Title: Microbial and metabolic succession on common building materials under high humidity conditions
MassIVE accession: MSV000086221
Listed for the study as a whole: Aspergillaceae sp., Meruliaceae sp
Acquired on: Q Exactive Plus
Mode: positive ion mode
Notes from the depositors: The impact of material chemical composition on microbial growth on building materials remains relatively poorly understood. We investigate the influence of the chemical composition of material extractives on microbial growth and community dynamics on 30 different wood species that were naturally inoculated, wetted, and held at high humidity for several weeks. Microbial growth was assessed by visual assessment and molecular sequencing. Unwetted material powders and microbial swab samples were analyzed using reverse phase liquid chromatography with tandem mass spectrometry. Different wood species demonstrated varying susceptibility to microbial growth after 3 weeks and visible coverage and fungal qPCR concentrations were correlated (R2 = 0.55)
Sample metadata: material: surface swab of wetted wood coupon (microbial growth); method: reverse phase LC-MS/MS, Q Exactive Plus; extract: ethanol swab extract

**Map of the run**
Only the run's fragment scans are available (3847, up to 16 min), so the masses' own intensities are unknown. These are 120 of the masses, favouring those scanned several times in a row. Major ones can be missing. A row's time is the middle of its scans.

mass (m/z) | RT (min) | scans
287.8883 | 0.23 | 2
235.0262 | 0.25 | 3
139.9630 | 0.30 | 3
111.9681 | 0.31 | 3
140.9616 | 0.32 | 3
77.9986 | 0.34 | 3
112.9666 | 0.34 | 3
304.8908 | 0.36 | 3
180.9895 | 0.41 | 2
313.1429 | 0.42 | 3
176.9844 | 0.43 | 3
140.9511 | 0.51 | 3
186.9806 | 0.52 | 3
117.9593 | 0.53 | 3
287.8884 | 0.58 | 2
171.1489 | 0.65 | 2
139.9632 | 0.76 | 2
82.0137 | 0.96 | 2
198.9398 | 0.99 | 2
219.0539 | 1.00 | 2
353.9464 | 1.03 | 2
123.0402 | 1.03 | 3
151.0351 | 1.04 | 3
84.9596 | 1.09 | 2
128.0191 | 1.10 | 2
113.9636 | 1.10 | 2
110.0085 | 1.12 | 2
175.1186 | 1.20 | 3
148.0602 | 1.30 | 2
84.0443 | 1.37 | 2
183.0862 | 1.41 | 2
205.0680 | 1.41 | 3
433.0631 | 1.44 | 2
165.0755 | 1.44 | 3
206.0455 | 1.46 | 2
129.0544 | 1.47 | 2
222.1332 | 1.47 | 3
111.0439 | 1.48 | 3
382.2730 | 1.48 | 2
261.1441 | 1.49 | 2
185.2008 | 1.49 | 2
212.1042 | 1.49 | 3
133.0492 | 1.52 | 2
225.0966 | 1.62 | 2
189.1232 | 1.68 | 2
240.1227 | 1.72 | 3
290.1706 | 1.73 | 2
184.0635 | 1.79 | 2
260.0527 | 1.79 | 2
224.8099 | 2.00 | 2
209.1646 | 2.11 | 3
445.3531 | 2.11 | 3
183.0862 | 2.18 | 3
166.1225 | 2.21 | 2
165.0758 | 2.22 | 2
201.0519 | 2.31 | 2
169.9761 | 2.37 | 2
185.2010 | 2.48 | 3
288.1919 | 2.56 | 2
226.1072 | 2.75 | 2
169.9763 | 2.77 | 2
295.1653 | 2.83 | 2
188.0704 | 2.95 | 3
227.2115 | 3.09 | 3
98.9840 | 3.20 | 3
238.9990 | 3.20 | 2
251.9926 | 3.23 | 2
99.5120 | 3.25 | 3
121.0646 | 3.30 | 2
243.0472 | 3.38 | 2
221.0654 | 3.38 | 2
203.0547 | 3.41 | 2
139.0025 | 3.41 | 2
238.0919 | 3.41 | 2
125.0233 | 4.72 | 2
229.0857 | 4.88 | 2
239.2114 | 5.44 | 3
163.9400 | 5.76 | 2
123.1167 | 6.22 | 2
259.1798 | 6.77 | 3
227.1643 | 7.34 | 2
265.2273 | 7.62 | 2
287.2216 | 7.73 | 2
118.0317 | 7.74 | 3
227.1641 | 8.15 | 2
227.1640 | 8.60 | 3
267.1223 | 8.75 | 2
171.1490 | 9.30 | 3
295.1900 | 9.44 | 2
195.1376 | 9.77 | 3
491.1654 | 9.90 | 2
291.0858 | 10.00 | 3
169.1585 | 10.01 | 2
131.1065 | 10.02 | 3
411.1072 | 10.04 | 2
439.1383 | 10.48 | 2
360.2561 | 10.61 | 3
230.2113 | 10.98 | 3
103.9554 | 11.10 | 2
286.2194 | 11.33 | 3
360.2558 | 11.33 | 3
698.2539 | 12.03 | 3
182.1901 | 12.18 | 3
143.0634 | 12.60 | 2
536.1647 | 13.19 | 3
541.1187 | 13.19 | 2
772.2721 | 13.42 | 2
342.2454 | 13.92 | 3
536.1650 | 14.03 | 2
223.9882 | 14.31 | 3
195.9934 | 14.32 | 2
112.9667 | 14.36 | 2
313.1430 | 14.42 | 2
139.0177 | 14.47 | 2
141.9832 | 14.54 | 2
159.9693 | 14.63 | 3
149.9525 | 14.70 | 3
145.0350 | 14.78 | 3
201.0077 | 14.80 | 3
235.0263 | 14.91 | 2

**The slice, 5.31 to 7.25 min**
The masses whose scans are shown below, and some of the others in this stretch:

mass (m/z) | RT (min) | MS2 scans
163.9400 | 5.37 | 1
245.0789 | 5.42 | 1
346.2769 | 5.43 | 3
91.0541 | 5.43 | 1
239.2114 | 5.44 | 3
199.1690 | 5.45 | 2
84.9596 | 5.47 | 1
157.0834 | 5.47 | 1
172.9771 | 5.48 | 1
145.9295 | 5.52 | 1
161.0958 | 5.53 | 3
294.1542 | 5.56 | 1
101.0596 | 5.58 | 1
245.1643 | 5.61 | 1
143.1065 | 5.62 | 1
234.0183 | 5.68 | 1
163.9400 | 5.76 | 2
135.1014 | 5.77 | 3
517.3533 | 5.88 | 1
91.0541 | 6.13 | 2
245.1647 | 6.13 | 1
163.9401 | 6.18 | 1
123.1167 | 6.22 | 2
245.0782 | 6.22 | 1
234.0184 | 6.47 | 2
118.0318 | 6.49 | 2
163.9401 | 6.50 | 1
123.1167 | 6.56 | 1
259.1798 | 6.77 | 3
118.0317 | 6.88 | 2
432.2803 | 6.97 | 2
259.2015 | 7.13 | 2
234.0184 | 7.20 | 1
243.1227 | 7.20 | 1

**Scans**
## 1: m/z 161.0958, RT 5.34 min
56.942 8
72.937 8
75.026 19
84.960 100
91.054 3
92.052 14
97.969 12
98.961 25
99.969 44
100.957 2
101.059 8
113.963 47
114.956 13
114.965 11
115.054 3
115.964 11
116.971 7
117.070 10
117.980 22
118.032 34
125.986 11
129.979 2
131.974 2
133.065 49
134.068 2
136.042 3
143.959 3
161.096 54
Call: Tentative composition C11H13O+. May be an in-source fragment. Much of the strong signal is not assigned to this ion.

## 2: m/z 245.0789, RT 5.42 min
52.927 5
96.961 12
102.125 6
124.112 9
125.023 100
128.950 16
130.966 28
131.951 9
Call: Likely Diethyl phthalate, CCOC(=O)c1ccccc1C(=O)OCC (C12H14O4, [M+Na]+). Estimated probability 0.86. Class: Benzene and substituted derivatives. Another ion of the same compound would help confirm this.
Peaks:
- 125.023 C6H5O3+

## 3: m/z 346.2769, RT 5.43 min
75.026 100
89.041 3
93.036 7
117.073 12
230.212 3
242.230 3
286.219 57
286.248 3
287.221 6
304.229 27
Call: Neutral losses: C3H6 to 304.229. Tentative formulas, best first: C19H40NO2S+ 0.22. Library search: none.

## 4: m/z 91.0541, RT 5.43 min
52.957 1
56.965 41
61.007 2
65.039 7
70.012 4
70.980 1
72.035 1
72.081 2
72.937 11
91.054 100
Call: Tentative composition C7H7+.

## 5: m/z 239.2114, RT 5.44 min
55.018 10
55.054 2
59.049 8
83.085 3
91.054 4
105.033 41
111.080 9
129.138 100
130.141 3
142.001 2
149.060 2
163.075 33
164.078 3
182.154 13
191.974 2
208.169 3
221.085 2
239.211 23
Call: Fragments with one fitting formula: 129.138 C7H17N2+, 111.080 C7H11O+, 59.049 C3H7O+, 55.018 C3H3O+. No formula scored well. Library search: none.

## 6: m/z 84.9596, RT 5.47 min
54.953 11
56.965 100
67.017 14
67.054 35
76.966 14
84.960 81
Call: Neutral losses: CO to 56.965. No formula scored well. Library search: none.

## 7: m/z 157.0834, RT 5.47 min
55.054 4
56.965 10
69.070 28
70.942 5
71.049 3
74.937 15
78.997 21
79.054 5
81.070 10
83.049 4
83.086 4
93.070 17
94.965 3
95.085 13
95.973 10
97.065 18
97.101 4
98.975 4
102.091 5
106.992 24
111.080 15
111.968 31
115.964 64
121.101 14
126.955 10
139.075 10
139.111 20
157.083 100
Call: Tentative composition C6H14NaO3+. Another ion of the same compound would help confirm this. Much of the strong signal is not assigned to this ion.

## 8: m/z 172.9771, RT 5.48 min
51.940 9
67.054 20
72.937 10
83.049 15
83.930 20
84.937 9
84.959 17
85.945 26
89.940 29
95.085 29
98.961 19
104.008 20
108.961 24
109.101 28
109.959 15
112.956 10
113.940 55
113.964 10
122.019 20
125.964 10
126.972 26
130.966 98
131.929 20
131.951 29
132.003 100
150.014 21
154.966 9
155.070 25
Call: Probably not a sample metabolite as such: iron adduct ion, FeC4H7NO3+. Estimated probability 0.96.

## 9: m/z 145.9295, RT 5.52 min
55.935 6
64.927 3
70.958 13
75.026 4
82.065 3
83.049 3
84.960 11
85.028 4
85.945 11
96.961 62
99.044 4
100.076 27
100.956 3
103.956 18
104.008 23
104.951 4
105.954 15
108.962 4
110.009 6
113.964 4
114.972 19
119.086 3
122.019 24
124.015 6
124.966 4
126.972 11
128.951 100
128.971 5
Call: Probably not a sample metabolite as such: iron adduct ion, FeC2H2O4+. Estimated probability 0.97.

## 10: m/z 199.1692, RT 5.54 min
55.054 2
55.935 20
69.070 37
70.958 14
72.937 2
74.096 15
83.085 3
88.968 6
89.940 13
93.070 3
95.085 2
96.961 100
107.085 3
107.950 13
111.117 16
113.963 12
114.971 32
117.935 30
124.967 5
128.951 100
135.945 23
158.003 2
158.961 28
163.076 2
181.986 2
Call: Tentative composition C12H23O2+. Much of the strong signal is not assigned to this ion.

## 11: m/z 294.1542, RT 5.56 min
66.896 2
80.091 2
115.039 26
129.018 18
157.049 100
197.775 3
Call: Likely Triethyl citrate, CCOC(=O)CC(O)(CC(=O)OCC)C(=O)OCC (C12H20O7, [M+NH4]+). Estimated probability 0.87. Class: Carboxylic acids and derivatives.
Peaks:
- 115.039 C5H7O3+
- 129.018 C5H5O4+
- 157.049 C7H9O4+
Ranked candidates for C12H20O7 [M+NH4]+:
- Triethyl citrate, CCOC(=O)CC(O)(CC(=O)OCC)C(=O)OCC, p=0.87
- other, p=0.13

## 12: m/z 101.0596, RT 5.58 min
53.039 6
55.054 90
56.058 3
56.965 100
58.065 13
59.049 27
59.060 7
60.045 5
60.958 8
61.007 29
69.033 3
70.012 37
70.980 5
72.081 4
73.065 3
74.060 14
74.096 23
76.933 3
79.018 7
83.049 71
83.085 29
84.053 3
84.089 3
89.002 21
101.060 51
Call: Composition C5H9O2+; not identified further. May be an in-source fragment.

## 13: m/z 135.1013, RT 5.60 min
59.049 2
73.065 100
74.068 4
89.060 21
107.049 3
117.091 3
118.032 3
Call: Likely 2-(2-Ethoxyethoxy)ethanol, CCOCCOCCO (C6H14O3, [M+H]+). Estimated probability 0.80. Class: Organooxygen compounds.
Peaks:
- 73.065 C4H9O+ (C2H6O2 lost)
- 89.060 C4H9O2+ (C2H6O lost)
Ranked candidates for C6H14O3 [M+H]+:
- 2-(2-Ethoxyethoxy)ethanol, CCOCCOCCO, p=0.80
- other, p=0.20

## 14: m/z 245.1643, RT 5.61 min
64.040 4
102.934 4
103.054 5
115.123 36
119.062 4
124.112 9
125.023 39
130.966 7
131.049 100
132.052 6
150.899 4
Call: Likely formula C15H20N2O ([M+H]+, ion C15H21N2O+). Estimated probability 0.97. Class: Cinnamic acids and derivatives.
Peaks:
- 103.054 C8H7+
- 115.123 C6H15N2+
- 124.112 C8H14N+
- 131.049 C9H7O+
Ranked candidates for C15H20N2O [M+H]+:
- 1-(4-ethylpiperazin-1-yl)-3-phenylprop-2-en-1-one, CCN1CCN(C(=O)C=Cc2ccccc2)CC1, p=0.08
- 1-(2,6-dimethylpiperazin-1-yl)-3-phenylprop-2-en-1-one, CC1CNCC(C)N1C(=O)C=Cc1ccccc1, p=0.03
- other, p=0.89

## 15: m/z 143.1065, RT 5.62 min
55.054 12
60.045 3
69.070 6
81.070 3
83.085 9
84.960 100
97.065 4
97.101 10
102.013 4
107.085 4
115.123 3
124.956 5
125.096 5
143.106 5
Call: Likely formula C8H14O2 ([M+H]+, ion C8H15O2+). Much of the strong signal is not assigned to this ion.

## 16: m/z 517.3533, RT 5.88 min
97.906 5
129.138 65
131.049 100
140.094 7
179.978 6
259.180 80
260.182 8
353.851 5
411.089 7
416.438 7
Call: Possibly a dimer of the ion at 259.180. Fragments with one fitting formula: 129.138 C7H17N2+. Tentative formulas, best first: C32H45N4O2+ 0.09. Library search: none.

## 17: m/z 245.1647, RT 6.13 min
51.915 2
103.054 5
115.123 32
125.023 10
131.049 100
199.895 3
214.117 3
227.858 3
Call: Likely formula C15H20N2O ([M+H]+, ion C15H21N2O+). Estimated probability 0.96. Class: Cinnamic acids and derivatives.
Peaks:
- 103.054 C8H7+
- 115.123 C6H15N2+
- 131.049 C9H7O+
Ranked candidates for C15H20N2O [M+H]+:
- 1-(4-ethylpiperazin-1-yl)-3-phenylprop-2-en-1-one, CCN1CCN(C(=O)C=Cc2ccccc2)CC1, p=0.08
- 1-(2,6-dimethylpiperazin-1-yl)-3-phenylprop-2-en-1-one, CC1CNCC(C)N1C(=O)C=Cc1ccccc1, p=0.03
- other, p=0.89

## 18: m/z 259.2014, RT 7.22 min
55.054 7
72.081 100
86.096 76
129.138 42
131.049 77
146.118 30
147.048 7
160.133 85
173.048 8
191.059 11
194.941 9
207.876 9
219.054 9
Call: Likely formula C13H26N2O3 ([M+H]+, ion C13H27N2O3+). Estimated probability 0.97. Class: Carboxylic acids and derivatives.
Peaks:
- 55.054 C4H7+
- 72.081 C4H10N+
- 86.096 C5H12N+
- 129.138 C7H17N2+
- 131.049 C9H7O+
- 146.118 C7H16NO2+
- 160.133 C8H18NO2+ (C5H9NO lost)

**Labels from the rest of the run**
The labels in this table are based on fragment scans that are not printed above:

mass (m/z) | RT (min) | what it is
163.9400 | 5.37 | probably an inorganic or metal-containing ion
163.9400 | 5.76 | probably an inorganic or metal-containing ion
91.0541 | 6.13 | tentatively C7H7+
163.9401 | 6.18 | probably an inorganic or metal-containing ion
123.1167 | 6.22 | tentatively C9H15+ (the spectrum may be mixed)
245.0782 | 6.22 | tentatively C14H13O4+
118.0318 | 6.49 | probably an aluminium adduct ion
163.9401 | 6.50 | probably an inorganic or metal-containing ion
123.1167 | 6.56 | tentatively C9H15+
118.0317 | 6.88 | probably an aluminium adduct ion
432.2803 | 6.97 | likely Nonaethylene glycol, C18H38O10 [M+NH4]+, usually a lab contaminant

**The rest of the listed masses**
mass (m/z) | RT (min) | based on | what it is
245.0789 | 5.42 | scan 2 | likely Diethyl phthalate, C12H14O4 [M+Na]+, usually a lab contaminant
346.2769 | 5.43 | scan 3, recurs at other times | unknown (perhaps background, or a peak's tail)
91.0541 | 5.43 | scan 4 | tentatively C7H7+
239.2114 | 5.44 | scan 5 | unknown
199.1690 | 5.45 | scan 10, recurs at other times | tentatively C12H23O2+ (the spectrum may be mixed) (perhaps background, or a peak's tail)
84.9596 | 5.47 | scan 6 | unknown
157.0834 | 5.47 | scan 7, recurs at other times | tentatively C6H14NaO3+ (the spectrum may be mixed) (perhaps background, or a peak's tail)
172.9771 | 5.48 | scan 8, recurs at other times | probably an iron adduct ion (perhaps background, or a peak's tail)
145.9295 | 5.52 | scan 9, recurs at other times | probably an iron adduct ion (perhaps background, or a peak's tail)
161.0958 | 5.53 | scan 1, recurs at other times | tentatively C11H13O+ (the spectrum may be mixed) (perhaps background, or a peak's tail)
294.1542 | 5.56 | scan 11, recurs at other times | likely Triethyl citrate, C12H20O7 [M+NH4]+, usually a lab contaminant (perhaps background, or a peak's tail)
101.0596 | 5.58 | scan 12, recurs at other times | probably C5H9O2+ (perhaps background, or a peak's tail)
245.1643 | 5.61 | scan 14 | probably C15H20N2O [M+H]+
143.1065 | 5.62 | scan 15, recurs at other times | probably C8H14O2 [M+H]+ (the spectrum may be mixed) (perhaps background, or a peak's tail)
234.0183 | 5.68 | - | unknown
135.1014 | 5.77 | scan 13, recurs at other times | likely 2-(2-Ethoxyethoxy)ethanol, C6H14O3 [M+H]+, usually a lab contaminant (perhaps background, or a peak's tail)
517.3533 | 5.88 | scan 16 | unknown
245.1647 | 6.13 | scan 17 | probably C15H20N2O [M+H]+
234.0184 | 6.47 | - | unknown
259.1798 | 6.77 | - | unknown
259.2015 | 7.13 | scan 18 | probably C13H26N2O3 [M+H]+
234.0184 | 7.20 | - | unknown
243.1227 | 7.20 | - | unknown